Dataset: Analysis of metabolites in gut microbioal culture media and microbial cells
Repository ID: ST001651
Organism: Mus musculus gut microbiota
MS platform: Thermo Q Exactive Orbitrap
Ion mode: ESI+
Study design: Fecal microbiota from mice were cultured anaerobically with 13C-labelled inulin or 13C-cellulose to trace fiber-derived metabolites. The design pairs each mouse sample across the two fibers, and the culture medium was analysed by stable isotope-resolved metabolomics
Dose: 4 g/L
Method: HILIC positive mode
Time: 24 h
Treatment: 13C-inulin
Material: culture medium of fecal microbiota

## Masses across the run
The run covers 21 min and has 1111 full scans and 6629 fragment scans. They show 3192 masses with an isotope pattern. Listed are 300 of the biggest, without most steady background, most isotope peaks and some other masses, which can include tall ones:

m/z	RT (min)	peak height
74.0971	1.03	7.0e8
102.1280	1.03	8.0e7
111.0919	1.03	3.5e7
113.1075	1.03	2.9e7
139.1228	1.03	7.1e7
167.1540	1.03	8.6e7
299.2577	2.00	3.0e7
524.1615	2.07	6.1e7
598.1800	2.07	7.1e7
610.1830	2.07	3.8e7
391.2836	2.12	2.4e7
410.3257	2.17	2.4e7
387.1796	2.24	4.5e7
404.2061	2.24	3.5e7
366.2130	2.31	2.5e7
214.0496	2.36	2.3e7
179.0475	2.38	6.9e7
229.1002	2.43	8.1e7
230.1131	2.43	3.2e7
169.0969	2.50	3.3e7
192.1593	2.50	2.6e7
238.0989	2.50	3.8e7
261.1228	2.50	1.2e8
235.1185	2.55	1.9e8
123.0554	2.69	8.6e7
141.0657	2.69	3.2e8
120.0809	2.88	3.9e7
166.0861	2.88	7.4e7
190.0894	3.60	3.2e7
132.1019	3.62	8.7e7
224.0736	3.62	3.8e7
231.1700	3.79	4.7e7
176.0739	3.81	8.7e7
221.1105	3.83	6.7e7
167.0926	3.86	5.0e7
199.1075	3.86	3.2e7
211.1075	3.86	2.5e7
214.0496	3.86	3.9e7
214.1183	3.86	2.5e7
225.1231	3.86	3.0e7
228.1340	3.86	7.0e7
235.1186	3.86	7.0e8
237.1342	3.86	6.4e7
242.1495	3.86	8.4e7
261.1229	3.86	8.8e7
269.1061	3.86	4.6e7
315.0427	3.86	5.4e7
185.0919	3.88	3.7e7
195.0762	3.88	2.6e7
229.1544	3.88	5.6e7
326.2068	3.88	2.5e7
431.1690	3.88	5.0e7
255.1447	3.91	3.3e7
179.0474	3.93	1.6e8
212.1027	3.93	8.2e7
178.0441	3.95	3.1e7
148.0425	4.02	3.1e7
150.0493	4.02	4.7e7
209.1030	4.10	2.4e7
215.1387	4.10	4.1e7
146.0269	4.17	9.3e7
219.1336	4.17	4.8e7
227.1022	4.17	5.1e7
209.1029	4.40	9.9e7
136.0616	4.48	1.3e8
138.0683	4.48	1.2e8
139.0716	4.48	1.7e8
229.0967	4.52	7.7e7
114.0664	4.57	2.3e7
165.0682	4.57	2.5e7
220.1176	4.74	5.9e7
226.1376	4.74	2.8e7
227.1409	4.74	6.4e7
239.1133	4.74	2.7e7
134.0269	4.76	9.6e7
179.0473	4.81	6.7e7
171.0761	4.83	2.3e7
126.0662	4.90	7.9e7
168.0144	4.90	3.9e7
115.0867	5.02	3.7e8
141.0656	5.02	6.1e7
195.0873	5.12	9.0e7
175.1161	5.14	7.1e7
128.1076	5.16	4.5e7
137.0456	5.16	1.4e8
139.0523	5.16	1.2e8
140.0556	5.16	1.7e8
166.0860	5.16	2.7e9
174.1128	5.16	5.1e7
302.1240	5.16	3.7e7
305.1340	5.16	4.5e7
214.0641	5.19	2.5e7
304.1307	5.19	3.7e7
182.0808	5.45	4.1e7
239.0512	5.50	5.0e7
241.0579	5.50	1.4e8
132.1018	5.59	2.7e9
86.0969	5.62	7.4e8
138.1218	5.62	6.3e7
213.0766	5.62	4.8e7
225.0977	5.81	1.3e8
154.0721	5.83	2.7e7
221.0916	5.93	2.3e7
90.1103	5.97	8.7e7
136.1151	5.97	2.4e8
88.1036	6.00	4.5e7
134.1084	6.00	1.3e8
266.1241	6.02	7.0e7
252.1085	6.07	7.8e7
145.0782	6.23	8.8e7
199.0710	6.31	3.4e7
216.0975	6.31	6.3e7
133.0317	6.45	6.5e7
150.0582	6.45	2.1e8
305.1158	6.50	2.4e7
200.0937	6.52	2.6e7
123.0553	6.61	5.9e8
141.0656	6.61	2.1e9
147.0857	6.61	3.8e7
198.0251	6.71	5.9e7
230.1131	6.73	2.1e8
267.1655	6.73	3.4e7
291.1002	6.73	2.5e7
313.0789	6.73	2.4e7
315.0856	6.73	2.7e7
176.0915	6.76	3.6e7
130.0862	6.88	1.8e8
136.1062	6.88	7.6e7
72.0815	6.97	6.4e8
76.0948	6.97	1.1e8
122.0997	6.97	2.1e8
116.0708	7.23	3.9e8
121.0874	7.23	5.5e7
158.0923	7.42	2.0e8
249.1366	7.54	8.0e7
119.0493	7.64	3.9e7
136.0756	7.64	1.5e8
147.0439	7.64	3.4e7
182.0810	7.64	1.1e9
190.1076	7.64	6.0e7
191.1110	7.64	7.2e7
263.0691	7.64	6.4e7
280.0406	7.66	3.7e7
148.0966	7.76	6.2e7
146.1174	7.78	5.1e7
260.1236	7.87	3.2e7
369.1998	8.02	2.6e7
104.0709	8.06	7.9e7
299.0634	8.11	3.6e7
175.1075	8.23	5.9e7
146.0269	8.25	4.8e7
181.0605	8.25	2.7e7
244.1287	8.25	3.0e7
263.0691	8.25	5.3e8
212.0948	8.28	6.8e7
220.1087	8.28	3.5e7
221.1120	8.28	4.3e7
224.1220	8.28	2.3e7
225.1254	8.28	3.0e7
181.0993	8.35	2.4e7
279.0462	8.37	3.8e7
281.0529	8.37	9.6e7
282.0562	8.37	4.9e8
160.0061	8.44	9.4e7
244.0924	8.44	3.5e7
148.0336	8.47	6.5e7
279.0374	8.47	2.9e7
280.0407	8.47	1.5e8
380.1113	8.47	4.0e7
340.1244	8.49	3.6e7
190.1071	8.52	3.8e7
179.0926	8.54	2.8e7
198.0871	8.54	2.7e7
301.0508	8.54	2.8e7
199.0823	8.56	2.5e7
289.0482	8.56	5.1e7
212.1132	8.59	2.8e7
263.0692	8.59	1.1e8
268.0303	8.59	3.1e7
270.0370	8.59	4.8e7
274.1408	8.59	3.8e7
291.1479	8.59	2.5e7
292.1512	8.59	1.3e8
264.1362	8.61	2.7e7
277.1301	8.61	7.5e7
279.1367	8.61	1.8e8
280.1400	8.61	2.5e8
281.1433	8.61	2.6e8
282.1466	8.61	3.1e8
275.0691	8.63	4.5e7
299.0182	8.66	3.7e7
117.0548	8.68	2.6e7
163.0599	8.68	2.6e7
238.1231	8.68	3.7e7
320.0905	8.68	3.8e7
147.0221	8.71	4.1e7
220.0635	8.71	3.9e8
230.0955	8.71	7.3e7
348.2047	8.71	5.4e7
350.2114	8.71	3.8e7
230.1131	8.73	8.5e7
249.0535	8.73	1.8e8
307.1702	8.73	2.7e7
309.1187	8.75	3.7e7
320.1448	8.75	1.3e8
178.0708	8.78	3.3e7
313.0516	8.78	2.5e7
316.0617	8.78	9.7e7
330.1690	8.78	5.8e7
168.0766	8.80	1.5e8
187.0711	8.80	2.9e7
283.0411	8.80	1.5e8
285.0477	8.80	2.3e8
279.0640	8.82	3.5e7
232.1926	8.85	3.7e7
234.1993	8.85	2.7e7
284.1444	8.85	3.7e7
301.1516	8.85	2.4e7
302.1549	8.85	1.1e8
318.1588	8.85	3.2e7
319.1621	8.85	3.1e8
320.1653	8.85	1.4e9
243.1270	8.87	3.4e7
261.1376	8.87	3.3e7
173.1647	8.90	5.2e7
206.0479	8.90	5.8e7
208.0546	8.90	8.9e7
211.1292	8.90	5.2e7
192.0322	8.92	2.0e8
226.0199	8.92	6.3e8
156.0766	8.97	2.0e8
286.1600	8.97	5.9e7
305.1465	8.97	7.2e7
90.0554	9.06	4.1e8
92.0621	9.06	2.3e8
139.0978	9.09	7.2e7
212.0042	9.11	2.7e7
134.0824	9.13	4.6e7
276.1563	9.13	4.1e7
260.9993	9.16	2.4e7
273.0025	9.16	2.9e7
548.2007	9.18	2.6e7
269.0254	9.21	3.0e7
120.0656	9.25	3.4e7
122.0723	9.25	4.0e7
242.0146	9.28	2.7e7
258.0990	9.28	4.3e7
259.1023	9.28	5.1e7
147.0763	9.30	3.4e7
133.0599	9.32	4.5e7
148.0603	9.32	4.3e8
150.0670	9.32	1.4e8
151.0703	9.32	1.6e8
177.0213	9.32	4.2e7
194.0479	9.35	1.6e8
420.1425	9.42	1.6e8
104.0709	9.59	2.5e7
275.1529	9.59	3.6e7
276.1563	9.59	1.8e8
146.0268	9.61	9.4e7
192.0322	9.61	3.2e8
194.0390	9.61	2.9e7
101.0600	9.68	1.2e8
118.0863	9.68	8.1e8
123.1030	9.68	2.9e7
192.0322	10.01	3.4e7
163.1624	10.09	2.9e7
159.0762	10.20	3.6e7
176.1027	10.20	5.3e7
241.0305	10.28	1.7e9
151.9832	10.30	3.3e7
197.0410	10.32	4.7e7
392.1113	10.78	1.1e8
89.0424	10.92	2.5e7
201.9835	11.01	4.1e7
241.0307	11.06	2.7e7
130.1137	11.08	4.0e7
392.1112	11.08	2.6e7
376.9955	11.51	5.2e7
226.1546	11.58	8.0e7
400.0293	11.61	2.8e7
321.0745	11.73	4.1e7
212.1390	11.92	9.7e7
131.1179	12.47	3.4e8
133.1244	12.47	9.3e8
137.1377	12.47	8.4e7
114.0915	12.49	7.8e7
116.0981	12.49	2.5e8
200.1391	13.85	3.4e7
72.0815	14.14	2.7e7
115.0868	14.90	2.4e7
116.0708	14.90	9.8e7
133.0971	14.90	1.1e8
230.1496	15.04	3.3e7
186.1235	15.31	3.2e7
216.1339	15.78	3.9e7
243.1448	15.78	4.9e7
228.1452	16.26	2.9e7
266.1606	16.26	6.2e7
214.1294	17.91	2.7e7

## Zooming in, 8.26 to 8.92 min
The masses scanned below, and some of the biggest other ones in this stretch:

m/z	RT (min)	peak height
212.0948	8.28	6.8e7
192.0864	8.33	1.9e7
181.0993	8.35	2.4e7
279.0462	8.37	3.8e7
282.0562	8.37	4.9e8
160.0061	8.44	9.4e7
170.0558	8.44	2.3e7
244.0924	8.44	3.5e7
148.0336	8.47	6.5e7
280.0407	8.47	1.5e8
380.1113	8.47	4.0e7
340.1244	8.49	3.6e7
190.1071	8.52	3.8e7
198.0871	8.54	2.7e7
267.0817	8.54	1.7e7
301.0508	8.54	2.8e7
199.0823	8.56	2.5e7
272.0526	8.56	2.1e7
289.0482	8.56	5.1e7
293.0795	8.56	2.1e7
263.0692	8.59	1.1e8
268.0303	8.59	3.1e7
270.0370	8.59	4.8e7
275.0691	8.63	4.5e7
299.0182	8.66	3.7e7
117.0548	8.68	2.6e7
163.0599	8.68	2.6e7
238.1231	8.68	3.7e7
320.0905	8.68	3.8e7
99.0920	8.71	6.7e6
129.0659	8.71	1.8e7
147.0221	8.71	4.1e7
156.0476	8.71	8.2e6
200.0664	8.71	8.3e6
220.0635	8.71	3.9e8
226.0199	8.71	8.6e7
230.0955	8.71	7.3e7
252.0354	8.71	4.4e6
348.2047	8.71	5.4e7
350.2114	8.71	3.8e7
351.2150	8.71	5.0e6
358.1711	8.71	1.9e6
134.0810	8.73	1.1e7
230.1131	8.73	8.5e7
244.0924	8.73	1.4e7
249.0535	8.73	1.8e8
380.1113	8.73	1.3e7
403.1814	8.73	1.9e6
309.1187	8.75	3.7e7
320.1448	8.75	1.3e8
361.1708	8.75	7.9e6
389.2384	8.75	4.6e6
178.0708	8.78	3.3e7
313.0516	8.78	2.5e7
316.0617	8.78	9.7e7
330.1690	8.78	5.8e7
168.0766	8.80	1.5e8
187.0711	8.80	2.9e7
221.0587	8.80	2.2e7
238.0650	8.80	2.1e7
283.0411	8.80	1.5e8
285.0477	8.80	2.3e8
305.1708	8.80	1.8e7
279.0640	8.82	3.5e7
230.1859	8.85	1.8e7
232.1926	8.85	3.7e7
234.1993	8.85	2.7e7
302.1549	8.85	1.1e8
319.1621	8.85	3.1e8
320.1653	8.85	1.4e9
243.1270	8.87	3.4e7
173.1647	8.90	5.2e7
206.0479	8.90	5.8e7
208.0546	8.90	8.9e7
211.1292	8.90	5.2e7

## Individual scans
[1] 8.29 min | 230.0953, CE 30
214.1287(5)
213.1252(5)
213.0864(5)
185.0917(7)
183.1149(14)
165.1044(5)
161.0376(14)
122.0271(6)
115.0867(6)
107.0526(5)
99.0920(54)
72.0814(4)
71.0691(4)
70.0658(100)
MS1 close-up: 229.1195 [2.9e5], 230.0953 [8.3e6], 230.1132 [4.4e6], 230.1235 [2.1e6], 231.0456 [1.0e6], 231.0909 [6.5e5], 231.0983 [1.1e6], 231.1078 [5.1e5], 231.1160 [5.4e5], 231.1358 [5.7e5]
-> Ion formula probably C9H16N3O2S+.
Annotated peaks: 70.0658: C4H8N+; 72.0814: C4H10N+; 99.0920: C5H11N2+; 107.0526: C4H11OS+; 115.0867: C5H11N2O+; 122.0271: C3H8NO2S+; 161.0376: C5H9N2O2S+ (loss of C4H7N)

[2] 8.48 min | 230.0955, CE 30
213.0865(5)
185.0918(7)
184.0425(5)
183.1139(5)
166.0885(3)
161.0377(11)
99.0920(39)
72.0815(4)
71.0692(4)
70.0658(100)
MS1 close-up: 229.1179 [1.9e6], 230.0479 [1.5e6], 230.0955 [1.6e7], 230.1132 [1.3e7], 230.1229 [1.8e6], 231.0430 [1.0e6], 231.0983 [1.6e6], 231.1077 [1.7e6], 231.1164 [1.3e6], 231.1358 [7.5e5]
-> Ion formula probably C9H16N3O2S+. The spectrum may be mixed.
Annotated peaks: 70.0658: C4H8N+; 72.0815: C4H10N+; 99.0920: C5H11N2+; 161.0377: C5H9N2O2S+ (loss of C4H7N); 183.1139: C9H15N2O2+ (loss of HNS); 184.0425: C8H10NO2S+ (loss of CH6N2)

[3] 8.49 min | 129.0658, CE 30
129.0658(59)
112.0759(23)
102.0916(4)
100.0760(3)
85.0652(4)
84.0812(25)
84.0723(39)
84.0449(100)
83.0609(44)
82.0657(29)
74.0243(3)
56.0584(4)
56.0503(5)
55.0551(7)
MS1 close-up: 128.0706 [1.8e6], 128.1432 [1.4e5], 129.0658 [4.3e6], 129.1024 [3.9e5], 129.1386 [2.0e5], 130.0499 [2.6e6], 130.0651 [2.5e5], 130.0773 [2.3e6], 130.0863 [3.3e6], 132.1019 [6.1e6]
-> Ion formula C5H9N2O2+; adduct and structure open. This scan alone may not settle the call.
Annotated peaks: 55.0551: C4H7+ (loss of CH2N2O2); 56.0503: C3H6N+ (loss of C2H3NO2); 83.0609: C4H7N2+ (loss of CH2O2); 84.0449: C4H6NO+ (loss of CH3NO); 129.0658: precursor
Candidates for C5H10N2O3 [M+H-H2O]+, with the chance of each: 0.20 Glutamine, NC(=O)CCC(N)C(=O)O; 0.80 other

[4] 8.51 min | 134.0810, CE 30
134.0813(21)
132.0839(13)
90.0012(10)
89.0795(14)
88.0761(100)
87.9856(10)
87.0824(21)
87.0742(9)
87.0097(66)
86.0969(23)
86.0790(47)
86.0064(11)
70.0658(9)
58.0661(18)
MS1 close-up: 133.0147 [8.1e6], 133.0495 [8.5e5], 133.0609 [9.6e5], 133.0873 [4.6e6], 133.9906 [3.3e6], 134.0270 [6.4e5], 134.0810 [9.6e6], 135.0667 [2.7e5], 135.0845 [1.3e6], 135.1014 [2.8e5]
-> Ion formula probably C5H12NO3+. Another ion of the same compound would help confirm this.

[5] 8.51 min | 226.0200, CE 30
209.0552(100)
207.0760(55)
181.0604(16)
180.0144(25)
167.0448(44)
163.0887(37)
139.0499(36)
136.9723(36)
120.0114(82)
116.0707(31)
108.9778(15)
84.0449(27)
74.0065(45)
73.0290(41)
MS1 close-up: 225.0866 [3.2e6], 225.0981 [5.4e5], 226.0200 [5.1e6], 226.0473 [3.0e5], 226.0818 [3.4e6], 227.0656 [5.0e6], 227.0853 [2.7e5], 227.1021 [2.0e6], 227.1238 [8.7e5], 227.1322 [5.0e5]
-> Ion C6H12NO4S2+, likely [M+H]+ of C6H11NO4S2; structure open. Class: Carboxylic acids and derivatives.
Annotated peaks: 73.0290: C3H5O2+; 74.0065: C2H4NS+; 84.0449: C4H6NO+; 108.9778: C2H5OS2+; 116.0707: C5H10NO2+; 120.0114: C3H6NO2S+; 136.9723: C3H5O2S2+ (loss of C3H7NO2); 180.0144: C5H10NO2S2+ (loss of CH2O2)
Candidates for C6H11NO4S2 [M+H]+, with the chance of each: 0.15 2-amino-3-(2-formyloxyethyldisulfanyl)propanoic acid, NC(CSSCCOC=O)C(=O)O; 0.06 2-amino-3-(2-carboxyethyldisulfanyl)propanoic acid, NC(CSSCCC(=O)O)C(=O)O (in silico); 0.05 2-amino-3-(1-carboxyethyldisulfanyl)propanoic acid, CC(SSCC(N)C(=O)O)C(=O)O; 0.74 other

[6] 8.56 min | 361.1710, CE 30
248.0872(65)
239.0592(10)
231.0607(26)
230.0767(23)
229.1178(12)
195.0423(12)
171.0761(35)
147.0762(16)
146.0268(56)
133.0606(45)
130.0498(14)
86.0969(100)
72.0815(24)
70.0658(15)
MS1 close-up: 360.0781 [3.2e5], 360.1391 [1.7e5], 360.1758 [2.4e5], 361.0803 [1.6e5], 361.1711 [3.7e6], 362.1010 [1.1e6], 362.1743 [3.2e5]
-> Ion formula probably C14H25N4O7+.
Annotated peaks: 70.0658: C4H8N+; 72.0815: C4H10N+; 86.0969: C5H12N+; 130.0498: C5H8NO3+; 133.0606: C4H9N2O3+; 147.0762: C5H11N2O3+; 171.0761: C7H11N2O3+; 229.1178: C10H17N2O4+; 230.0767: C8H12N3O5+; 231.0607: C8H11N2O6+; 248.0872: C8H14N3O6+
Candidates for C14H24N4O7 [M+H]+, with the chance of each: 0.18 Ile-Asp-Asn, CCC(C)C(N)C(=O)NC(CC(=O)O)C(=O)NC(CC(N)=O)C(=O)O; 0.09 Leu-Asp-Asn, CC(C)CC(N)C(=O)NC(CC(=O)O)C(=O)NC(CC(N)=O)C(=O)O; 0.05 Leu-Asn-Asp, CC(C)CC(N)C(=O)NC(CC(N)=O)C(=O)NC(CC(=O)O)C(=O)O; 0.68 other

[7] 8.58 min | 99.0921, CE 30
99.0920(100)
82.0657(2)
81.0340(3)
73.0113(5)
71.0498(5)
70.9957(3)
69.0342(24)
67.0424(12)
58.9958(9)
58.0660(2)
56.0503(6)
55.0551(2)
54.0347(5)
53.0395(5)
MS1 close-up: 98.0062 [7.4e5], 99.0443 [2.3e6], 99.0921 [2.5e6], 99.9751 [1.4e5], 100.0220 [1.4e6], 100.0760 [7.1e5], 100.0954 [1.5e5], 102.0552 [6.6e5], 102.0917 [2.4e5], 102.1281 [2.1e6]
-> Losses from the precursor: C2H7N to 54.0347. Small ions: 82.0657 C5H8N+. Formula: undetermined. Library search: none.

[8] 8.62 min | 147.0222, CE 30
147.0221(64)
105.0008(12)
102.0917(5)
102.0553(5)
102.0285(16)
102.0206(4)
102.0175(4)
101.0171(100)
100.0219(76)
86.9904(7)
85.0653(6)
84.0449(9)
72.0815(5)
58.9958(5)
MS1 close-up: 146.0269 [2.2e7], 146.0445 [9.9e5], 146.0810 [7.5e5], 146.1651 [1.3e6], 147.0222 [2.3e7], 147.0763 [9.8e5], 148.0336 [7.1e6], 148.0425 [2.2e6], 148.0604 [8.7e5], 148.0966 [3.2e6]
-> Ion C4H7N2O2S+, likely [M+H]+ of C4H6N2O2S; structure open. Class: Carboxylic acids and derivatives.
Annotated peaks: 58.9958: C2H3S+ (loss of C2H4N2O2); 84.0449: C4H6NO+ (loss of HNOS); 86.9904: C3H3OS+ (loss of CH4N2O); 101.0171: C3H5N2S+ (loss of CH2O2); 105.0008: C3H5O2S+ (loss of CH2N2); 147.0221: precursor
Candidates for C4H6N2O2S [M+H]+, with the chance of each: 0.29 2-Aminothiazoline-4-carboxylic acid, NC1=NC(C(=O)O)CS1; 0.03 2-amino-3-isothiocyanatopropanoic acid, NC(CN=C=S)C(=O)O; 0.68 other

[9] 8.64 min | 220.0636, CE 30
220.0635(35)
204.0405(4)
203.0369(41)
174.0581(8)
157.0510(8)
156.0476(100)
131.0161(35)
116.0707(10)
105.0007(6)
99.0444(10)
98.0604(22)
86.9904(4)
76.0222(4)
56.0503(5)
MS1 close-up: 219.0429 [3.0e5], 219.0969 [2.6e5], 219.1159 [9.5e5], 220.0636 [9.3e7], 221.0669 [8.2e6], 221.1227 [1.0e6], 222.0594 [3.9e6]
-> Ion C8H14NO4S+, likely [M+H]+ of C8H13NO4S; structure open. Class: Carboxylic acids and derivatives.
Annotated peaks: 56.0503: C3H6N+; 76.0222: C2H6NS+; 86.9904: C3H3OS+; 98.0604: C5H8NO+; 99.0444: C5H7O2+; 105.0007: C3H5O2S+; 116.0707: C5H10NO2+; 131.0161: C5H7O2S+ (loss of C3H7NO2); 156.0476: C7H10NOS+ (loss of CH2O2 + H2O); 174.0581: C7H12NO2S+ (loss of CH2O2); 203.0369: C8H11O4S+ (loss of NH3); 220.0635: precursor
Candidates for C8H13NO4S [M+H]+, with the chance of each: 0.13 O=C(O)CCCC1NC(C(=O)O)CS1 (in silico); 0.87 other

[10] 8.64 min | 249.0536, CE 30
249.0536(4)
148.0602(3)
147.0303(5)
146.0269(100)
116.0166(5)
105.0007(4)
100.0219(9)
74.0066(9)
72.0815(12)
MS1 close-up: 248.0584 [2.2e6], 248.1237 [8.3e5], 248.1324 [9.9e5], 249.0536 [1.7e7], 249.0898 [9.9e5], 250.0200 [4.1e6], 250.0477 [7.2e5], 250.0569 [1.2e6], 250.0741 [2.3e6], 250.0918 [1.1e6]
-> Ion C8H13N2O5S+, likely [M+H]+ of C8H12N2O5S; structure open. Class: Carboxylic acids and derivatives.
Annotated peaks: 72.0815: C4H10N+; 74.0066: C2H4NS+; 100.0219: C4H6NS+; 105.0007: C3H5O2S+; 116.0166: C4H6NOS+; 146.0269: C5H8NO2S+; 249.0536: precursor
Candidates for C8H12N2O5S [M+H]+, with the chance of each: 0.16 CC1(C(=O)NCC(=O)O)NC(C(=O)O)CS1 (in silico); 0.03 O=C(O)CNC(=O)C1CSCC(C(=O)O)N1 (in silico); 0.81 other

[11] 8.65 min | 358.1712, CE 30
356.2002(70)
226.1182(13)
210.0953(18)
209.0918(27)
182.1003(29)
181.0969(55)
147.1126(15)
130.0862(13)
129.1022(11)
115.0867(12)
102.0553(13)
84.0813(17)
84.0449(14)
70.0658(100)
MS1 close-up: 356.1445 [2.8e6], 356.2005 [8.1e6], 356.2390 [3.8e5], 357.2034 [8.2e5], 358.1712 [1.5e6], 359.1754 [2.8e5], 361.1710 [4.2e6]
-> Tentatively Pro-Gln-Asn, NC(=O)CCC(NC(=O)C1CCCN1)C(=O)NC(CC(N)=O)C(=O)O or a related isomer (C14H23N5O6, [M+H]+).
Annotated peaks: 70.0658: C4H8N+; 84.0449: C4H6NO+; 84.0813: C5H10N+; 102.0553: C4H8NO2+; 115.0867: C5H11N2O+; 129.1022: C6H13N2O+; 130.0862: C6H12NO2+; 147.1126: C6H15N2O2+; 181.0969: C9H13N2O2+; 209.0918: C10H13N2O3+; 226.1182: C10H16N3O3+
Candidates for C14H23N5O6 [M+H]+, with the chance of each: 0.30 Pro-Gln-Asn, NC(=O)CCC(NC(=O)C1CCCN1)C(=O)NC(CC(N)=O)C(=O)O; 0.70 other

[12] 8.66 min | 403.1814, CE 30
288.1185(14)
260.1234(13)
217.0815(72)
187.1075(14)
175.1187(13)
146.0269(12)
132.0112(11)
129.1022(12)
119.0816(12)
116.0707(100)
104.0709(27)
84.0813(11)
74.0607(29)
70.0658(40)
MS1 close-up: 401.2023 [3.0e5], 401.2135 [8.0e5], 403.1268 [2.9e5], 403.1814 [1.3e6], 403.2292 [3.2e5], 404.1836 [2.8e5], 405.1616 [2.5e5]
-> Small ions: 129.1022 C6H13N2O+, 119.0816 C4H11N2O2+, 116.0707 C5H10NO2+, 104.0709 C4H10NO2+, 84.0813 C5H10N+, 74.0607 C3H8NO+, 70.0658 C4H8N+. Often a marker: 70.0658 (proline immonium); isomers are possible. Formula candidates: C16H27N4O8+, score 0.36. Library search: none.

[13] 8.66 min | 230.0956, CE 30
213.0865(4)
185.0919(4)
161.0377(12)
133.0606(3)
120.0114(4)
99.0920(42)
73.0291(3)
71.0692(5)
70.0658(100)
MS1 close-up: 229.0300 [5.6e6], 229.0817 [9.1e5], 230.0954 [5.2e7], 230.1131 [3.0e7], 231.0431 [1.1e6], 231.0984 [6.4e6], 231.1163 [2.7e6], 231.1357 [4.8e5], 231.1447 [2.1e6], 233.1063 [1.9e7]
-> Ion formula probably C9H16N3O2S+.
Annotated peaks: 70.0658: C4H8N+; 99.0920: C5H11N2+; 161.0377: C5H9N2O2S+ (loss of C4H7N)

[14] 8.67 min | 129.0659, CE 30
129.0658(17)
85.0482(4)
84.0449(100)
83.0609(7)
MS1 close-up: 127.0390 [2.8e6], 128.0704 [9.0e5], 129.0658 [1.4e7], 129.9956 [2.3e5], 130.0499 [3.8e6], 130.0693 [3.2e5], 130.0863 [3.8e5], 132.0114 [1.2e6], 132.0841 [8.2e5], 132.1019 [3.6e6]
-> Likely Glutamine, NC(=O)CCC(N)C(=O)O (C5H10N2O3, [M+H-H2O]+). Class: Carboxylic acids and derivatives.
Annotated peaks: 83.0609: C4H7N2+ (loss of CH2O2); 84.0449: C4H6NO+ (loss of CH3NO); 129.0658: precursor
Candidates for C5H10N2O3 [M+H-H2O]+, with the chance of each: 0.85 Glutamine, NC(=O)CCC(N)C(=O)O; 0.15 other

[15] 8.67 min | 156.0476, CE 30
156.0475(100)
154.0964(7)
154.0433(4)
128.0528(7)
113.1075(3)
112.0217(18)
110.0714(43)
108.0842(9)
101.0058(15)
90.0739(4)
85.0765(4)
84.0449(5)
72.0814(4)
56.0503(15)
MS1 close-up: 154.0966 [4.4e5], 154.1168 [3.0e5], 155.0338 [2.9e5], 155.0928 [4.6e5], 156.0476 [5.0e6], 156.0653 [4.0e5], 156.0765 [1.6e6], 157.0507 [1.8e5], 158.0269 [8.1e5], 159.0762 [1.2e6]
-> Comes out with scan 9, which has this ion among its fragments, so it may be a piece formed before the scan. Going by this scan only: Ion formula C7H10NOS+; adduct and structure open. May be an in-source fragment.
Annotated peaks: 56.0503: C3H6N+ (loss of C4H4OS); 84.0449: C4H6NO+ (loss of C3H4S); 101.0058: C4H5OS+ (loss of C3H5N); 112.0217: C5H6NS+ (loss of C2H4O); 128.0528: C6H10NS+ (loss of CO); 156.0475: precursor

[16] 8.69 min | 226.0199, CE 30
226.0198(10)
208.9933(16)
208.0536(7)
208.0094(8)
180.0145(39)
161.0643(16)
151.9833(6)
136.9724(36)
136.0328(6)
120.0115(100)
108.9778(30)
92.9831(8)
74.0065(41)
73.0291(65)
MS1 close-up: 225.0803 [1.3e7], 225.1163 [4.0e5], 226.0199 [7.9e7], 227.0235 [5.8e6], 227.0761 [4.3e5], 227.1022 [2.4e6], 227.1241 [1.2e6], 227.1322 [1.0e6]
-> Ion C6H12NO4S2+, likely [M+H]+ of C6H11NO4S2; structure open. Class: Carboxylic acids and derivatives.
Annotated peaks: 73.0291: C3H5O2+; 74.0065: C2H4NS+; 92.9831: C2H5S2+; 108.9778: C2H5OS2+; 120.0115: C3H6NO2S+; 136.9724: C3H5O2S2+ (loss of C3H7NO2); 151.9833: C3H6NO2S2+ (loss of C3H6O2); 180.0145: C5H10NO2S2+ (loss of CH2O2); 208.0094: C6H10NO3S2+ (loss of H2O); 208.9933: C6H9O4S2+ (loss of NH3); 226.0198: precursor
Candidates for C6H11NO4S2 [M+H]+, with the chance of each: 0.15 2-amino-3-(2-formyloxyethyldisulfanyl)propanoic acid, NC(CSSCCOC=O)C(=O)O; 0.06 2-amino-3-(2-carboxyethyldisulfanyl)propanoic acid, NC(CSSCCC(=O)O)C(=O)O (in silico); 0.05 2-amino-3-(1-carboxyethyldisulfanyl)propanoic acid, CC(SSCC(N)C(=O)O)C(=O)O; 0.74 other

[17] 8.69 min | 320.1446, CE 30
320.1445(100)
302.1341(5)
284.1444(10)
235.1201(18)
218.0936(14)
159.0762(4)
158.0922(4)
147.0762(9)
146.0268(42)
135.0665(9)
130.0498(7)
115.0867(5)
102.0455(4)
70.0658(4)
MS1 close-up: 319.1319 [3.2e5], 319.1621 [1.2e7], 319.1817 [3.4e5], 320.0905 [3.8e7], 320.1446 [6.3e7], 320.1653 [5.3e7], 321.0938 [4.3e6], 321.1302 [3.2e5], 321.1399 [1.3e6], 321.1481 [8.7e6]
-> Small ions: 159.0762 C6H11N2O3+, 158.0922 C6H12N3O2+, 147.0762 C5H11N2O3+, 135.0665 C6H7N4+, 130.0498 C5H8NO3+, 115.0867 C5H11N2O+, 70.0658 C4H8N+. Formula: undetermined. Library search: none. The spectrum may be mixed.

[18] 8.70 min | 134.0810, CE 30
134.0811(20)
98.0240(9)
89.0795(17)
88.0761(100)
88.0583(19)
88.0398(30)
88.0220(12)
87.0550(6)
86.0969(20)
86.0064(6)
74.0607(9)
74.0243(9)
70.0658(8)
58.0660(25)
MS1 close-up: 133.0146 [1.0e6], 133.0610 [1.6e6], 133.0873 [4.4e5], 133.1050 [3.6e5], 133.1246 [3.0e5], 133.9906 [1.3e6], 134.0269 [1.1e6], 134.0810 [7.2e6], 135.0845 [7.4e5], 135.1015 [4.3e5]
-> Ion C5H12NO3+, likely [M+H]+ of C5H11NO3; structure open. Class: Carboxylic acids and derivatives.
Annotated peaks: 58.0660: C3H8N+ (loss of C2H4O3); 70.0658: C4H8N+ (loss of CH2O2 + H2O); 74.0243: C2H4NO2+ (loss of C3H8O); 74.0607: C3H8NO+ (loss of C2H4O2); 88.0398: C3H6NO2+ (loss of C2H6O); 88.0761: C4H10NO+ (loss of CH2O2); 134.0811: precursor

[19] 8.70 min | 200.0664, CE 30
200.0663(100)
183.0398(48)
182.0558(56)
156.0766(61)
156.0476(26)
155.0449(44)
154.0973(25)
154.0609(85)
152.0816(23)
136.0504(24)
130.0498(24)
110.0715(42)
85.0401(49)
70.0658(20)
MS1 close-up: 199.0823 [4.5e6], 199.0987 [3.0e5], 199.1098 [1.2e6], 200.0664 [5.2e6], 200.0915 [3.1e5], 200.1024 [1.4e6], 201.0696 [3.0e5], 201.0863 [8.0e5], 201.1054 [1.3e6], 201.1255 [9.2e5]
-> Ion C7H10N3O4+, likely [M+H]+ of C7H9N3O4; structure open.
Annotated peaks: 70.0658: C4H8N+; 85.0401: C3H5N2O+; 110.0715: C5H8N3+ (loss of C2H2O4); 130.0498: C5H8NO3+ (loss of C2H2N2O); 136.0504: C6H6N3O+ (loss of CH2O2 + H2O); 154.0609: C6H8N3O2+ (loss of CH2O2); 155.0449: C6H7N2O3+ (loss of CH3NO); 156.0766: C6H10N3O2+ (loss of CO2); 182.0558: C7H8N3O3+ (loss of H2O); 183.0398: C7H7N2O4+ (loss of NH3); 200.0663: precursor

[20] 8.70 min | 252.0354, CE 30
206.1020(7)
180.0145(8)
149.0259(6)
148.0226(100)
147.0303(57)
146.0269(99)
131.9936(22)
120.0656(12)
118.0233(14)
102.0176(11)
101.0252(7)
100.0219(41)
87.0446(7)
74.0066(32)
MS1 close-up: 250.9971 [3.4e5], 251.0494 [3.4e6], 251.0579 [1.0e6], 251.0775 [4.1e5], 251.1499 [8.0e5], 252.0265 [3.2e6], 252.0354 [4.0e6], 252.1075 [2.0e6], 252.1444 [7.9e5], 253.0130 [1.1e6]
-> Formula: undetermined. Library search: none. The spectrum may be mixed.

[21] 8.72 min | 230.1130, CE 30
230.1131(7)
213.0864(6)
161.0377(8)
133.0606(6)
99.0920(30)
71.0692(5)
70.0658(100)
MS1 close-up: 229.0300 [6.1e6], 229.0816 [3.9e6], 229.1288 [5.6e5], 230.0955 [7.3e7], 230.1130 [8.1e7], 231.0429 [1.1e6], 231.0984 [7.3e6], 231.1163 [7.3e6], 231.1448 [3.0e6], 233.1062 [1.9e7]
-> Ion C9H16N3O4+, likely [M+H]+ of C9H15N3O4; structure open.
Annotated peaks: 70.0658: C4H8N+; 99.0920: C5H11N2+; 133.0606: C4H9N2O3+ (loss of C5H7NO); 213.0864: C9H13N2O4+ (loss of NH3); 230.1131: precursor
Candidates for C9H15N3O4 [M+H]+, with the chance of each: 0.18 prolylasparagine, NC(=O)CC(NC(=O)C1CCCN1)C(=O)O; 0.82 other

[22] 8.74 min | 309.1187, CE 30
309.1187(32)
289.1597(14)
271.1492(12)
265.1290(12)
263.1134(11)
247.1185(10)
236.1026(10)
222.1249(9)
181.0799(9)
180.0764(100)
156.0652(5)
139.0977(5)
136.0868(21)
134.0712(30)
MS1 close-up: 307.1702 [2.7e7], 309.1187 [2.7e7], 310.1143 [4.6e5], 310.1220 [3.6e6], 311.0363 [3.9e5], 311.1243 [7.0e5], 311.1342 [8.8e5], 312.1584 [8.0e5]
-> Ion formula probably C13H17N4O5+.
Annotated peaks: 134.0712: C7H8N3+; 136.0868: C7H10N3+; 139.0977: C6H11N4+; 156.0652: C7H10NO3+; 180.0764: C8H10N3O2+; 236.1026: C11H14N3O3+ (loss of C2H3NO2); 247.1185: C12H15N4O2+ (loss of CH2O3); 263.1134: C12H15N4O3+ (loss of CH2O2); 265.1290: C12H17N4O3+ (loss of CO2); 309.1187: precursor

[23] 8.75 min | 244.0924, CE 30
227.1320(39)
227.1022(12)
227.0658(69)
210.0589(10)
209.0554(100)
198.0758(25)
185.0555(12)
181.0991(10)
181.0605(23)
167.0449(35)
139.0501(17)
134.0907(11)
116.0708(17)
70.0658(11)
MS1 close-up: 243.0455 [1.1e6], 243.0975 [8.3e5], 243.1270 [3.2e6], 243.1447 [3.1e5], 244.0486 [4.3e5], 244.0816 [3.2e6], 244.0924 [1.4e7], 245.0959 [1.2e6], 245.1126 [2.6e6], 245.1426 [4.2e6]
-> Ion formula C9H14N3O5+; adduct and structure open. May be an in-source fragment.
Annotated peaks: 70.0658: C4H8N+; 116.0708: C5H10NO2+; 139.0501: C6H7N2O2+; 167.0449: C7H7N2O3+ (loss of C2H7NO2); 181.0605: C8H9N2O3+ (loss of CH5NO2); 185.0555: C7H9N2O4+ (loss of C2H5NO); 209.0554: C9H9N2O4+ (loss of H2O + NH3); 227.0658: C9H11N2O5+ (loss of NH3)

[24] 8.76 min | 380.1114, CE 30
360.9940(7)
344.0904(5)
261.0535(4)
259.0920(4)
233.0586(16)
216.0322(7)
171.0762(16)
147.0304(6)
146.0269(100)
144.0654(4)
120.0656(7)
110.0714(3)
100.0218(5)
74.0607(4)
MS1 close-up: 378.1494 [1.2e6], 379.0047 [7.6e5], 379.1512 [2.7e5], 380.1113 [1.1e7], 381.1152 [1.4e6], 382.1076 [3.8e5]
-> Ion C13H22N3O8S+, likely [M+H]+ of C13H21N3O8S; structure open.
Annotated peaks: 74.0607: C3H8NO+; 100.0218: C4H6NS+; 120.0656: C4H10NO3+; 144.0654: C6H10NO3+; 146.0269: C5H8NO2S+; 171.0762: C7H11N2O3+; 216.0322: C8H10NO4S+; 233.0586: C8H13N2O4S+; 261.0535: C9H13N2O5S+; 344.0904: C13H18N3O6S+ (loss of 2 H2O)

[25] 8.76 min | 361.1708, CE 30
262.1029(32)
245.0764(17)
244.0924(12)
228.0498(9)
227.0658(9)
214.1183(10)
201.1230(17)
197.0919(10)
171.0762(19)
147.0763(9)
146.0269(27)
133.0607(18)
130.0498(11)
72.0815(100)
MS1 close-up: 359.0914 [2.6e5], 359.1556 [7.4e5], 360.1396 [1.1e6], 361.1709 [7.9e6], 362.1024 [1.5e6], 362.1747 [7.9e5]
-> Ion formula probably C14H25N4O7+. This spectrum alone may not be enough to confirm it.
Annotated peaks: 72.0815: C4H10N+; 130.0498: C5H8NO3+; 133.0607: C4H9N2O3+; 147.0763: C5H11N2O3+; 171.0762: C7H11N2O3+; 197.0919: C9H13N2O3+; 201.1230: C9H17N2O3+; 214.1183: C9H16N3O3+; 227.0658: C9H11N2O5+; 228.0498: C9H10NO6+; 244.0924: C9H14N3O5+; 245.0764: C9H13N2O6+; 262.1029: C9H16N3O6+ (loss of C5H9NO)

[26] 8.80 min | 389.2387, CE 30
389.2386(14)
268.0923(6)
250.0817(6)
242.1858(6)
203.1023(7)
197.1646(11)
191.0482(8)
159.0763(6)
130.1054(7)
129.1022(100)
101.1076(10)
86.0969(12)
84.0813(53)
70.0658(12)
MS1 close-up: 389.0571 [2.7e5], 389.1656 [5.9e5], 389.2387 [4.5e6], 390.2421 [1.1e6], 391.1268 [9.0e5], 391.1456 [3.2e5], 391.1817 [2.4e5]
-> Ion C17H33N4O6+, likely [M+H]+ of C17H32N4O6; structure open. Class: Polypeptides.
Annotated peaks: 70.0658: C4H8N+; 84.0813: C5H10N+; 86.0969: C5H12N+; 101.1076: C5H13N2+; 129.1022: C6H13N2O+; 159.0763: C6H11N2O3+; 197.1646: C11H21N2O+; 203.1023: C8H15N2O4+; 242.1858: C12H24N3O2+; 389.2386: precursor

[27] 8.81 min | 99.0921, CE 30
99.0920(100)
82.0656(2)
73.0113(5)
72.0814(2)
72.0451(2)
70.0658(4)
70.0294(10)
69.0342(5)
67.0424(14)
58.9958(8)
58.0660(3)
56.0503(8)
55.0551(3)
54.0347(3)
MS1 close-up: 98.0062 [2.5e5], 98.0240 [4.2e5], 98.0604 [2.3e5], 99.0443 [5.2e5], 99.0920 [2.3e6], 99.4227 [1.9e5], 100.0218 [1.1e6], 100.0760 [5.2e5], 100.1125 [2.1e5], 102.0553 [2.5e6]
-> Ion formula probably C5H11N2+.
Annotated peaks: 54.0347: C3H4N+ (loss of C2H7N); 55.0551: C4H7+ (loss of CH4N2); 56.0503: C3H6N+ (loss of C2H5N); 58.0660: C3H8N+ (loss of C2H3N); 70.0658: C4H8N+ (loss of CH3N); 72.0814: C4H10N+ (loss of HCN); 82.0656: C5H8N+ (loss of NH3); 99.0920: precursor

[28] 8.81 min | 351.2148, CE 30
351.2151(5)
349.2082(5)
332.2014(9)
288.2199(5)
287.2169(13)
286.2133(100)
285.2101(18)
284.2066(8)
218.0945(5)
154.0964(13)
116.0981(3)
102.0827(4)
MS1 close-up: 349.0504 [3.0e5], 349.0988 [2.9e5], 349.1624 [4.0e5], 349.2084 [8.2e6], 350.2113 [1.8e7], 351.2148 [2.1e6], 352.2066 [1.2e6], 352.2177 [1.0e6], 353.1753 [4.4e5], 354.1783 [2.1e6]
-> Formula candidates: C20H31O5+, score 0.37. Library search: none.

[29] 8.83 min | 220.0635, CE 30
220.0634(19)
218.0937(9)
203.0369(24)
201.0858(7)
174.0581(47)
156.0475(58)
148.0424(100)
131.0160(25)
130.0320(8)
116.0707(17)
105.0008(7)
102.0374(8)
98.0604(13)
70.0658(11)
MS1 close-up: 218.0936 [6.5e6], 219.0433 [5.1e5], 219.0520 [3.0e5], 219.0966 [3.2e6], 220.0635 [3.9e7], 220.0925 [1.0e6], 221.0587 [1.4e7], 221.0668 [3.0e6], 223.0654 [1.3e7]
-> Ion C8H14NO4S+, likely [M+H]+ of C8H13NO4S; structure open. Class: Carboxylic acids and derivatives.
Annotated peaks: 70.0658: C4H8N+; 98.0604: C5H8NO+; 102.0374: C4H8NS+; 105.0008: C3H5O2S+; 116.0707: C5H10NO2+; 130.0320: C5H8NOS+ (loss of C3H6O3); 131.0160: C5H7O2S+ (loss of C3H7NO2); 148.0424: C5H10NO2S+ (loss of C3H4O2); 156.0475: C7H10NOS+ (loss of CH2O2 + H2O); 174.0581: C7H12NO2S+ (loss of CH2O2); 203.0369: C8H11O4S+ (loss of NH3); 220.0634: precursor

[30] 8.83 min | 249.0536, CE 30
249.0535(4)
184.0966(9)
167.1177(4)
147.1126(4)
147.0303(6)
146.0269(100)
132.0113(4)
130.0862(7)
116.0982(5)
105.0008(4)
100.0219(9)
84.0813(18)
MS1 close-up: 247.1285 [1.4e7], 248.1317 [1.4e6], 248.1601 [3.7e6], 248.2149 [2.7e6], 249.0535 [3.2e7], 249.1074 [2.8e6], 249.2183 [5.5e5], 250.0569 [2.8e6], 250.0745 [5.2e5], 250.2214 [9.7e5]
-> Ion C8H13N2O5S+, likely [M+H]+ of C8H12N2O5S; structure open. Class: Carboxylic acids and derivatives.
Annotated peaks: 84.0813: C5H10N+; 100.0219: C4H6NS+; 130.0862: C6H12NO2+; 132.0113: C4H6NO2S+; 146.0269: C5H8NO2S+; 249.0535: precursor
Candidates for C8H12N2O5S [M+H]+, with the chance of each: 0.16 CC1(C(=O)NCC(=O)O)NC(C(=O)O)CS1 (in silico); 0.03 O=C(O)CNC(=O)C1CSCC(C(=O)O)N1 (in silico); 0.81 other

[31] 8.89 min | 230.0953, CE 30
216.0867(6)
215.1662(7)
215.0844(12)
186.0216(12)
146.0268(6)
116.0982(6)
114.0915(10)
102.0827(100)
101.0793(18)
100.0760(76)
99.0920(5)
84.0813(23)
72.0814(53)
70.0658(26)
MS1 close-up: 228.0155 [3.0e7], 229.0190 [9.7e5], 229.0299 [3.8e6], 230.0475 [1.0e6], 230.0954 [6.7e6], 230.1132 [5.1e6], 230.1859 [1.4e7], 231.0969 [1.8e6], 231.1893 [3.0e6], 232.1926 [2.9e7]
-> Small ions: 114.0915 C6H12NO+, 100.0760 C5H10NO+, 99.0920 C5H11N2+, 84.0813 C5H10N+, 72.0814 C4H10N+, 70.0658 C4H8N+. Often a marker: 84.0813 (lysine or pipecolate immonium), 70.0658 (proline immonium); isomers are possible. Formula: undetermined. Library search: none. The spectrum may be mixed.

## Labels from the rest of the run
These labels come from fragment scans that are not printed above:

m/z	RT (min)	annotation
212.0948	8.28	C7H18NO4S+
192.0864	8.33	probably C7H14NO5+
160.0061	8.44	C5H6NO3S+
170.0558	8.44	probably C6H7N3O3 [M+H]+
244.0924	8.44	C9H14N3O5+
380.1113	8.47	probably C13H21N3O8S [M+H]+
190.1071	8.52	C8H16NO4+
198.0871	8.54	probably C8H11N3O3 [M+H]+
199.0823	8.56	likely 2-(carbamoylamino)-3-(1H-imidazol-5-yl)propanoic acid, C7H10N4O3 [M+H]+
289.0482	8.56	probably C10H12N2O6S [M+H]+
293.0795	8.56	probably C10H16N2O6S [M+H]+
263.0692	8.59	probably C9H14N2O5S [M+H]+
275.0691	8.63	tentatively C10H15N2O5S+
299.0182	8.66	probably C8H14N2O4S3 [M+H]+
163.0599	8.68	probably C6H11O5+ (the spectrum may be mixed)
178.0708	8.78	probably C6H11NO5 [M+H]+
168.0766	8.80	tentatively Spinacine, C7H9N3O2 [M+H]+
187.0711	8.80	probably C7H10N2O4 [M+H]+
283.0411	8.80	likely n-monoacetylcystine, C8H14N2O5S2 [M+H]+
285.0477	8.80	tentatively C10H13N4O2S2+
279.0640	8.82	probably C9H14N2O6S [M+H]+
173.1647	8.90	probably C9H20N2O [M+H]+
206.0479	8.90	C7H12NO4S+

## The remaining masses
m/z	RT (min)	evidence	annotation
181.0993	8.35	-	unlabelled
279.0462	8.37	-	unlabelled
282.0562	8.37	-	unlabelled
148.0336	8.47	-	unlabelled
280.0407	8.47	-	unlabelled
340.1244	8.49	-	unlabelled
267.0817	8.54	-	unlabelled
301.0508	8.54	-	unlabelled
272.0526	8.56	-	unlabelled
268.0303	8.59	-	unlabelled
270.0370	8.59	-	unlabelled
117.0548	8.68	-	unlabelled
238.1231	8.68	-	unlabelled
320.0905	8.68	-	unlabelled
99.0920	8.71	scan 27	tentatively C5H11N2+
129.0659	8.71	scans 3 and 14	likely Glutamine, C5H10N2O3 [M+H-H2O]+
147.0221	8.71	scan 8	probably C4H6N2O2S [M+H]+
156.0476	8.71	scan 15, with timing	C7H10NOS+, probably an in-source fragment of the molecule that gives 220.0635 (C8H13NO4S)
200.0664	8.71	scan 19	probably C7H9N3O4 [M+H]+
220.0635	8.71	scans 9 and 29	probably C8H13NO4S [M+H]+
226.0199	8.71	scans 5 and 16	probably C6H11NO4S2 [M+H]+
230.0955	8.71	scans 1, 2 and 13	tentatively C9H16N3O2S+
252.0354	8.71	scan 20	unlabelled
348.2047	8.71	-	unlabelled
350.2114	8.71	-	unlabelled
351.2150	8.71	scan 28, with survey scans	probably an isotope peak of 350.2114
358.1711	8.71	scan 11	tentatively Pro-Gln-Asn or an isomer, C14H23N5O6 [M+H]+
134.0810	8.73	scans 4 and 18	probably C5H11NO3 [M+H]+
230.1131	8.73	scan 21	probably C9H15N3O4 [M+H]+
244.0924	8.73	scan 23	C9H14N3O5+
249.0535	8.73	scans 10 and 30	probably C8H12N2O5S [M+H]+
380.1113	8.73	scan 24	probably C13H21N3O8S [M+H]+
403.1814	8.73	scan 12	unlabelled
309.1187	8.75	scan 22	tentatively C13H17N4O5+
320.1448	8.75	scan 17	unlabelled
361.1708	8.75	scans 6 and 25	tentatively C14H25N4O7+
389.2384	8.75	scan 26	probably C17H32N4O6 [M+H]+
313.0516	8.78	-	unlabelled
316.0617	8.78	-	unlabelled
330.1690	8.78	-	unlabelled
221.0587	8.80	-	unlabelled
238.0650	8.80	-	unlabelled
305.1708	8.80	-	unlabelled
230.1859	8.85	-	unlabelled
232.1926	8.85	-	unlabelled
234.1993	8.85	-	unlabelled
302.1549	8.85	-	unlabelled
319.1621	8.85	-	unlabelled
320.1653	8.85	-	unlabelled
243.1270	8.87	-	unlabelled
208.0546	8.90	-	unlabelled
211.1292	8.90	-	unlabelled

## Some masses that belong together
- At 8.71 min, 2 masses probably come from one molecule, C8H13NO4S: 220.0635 [M+H]+ and 156.0476 fragment.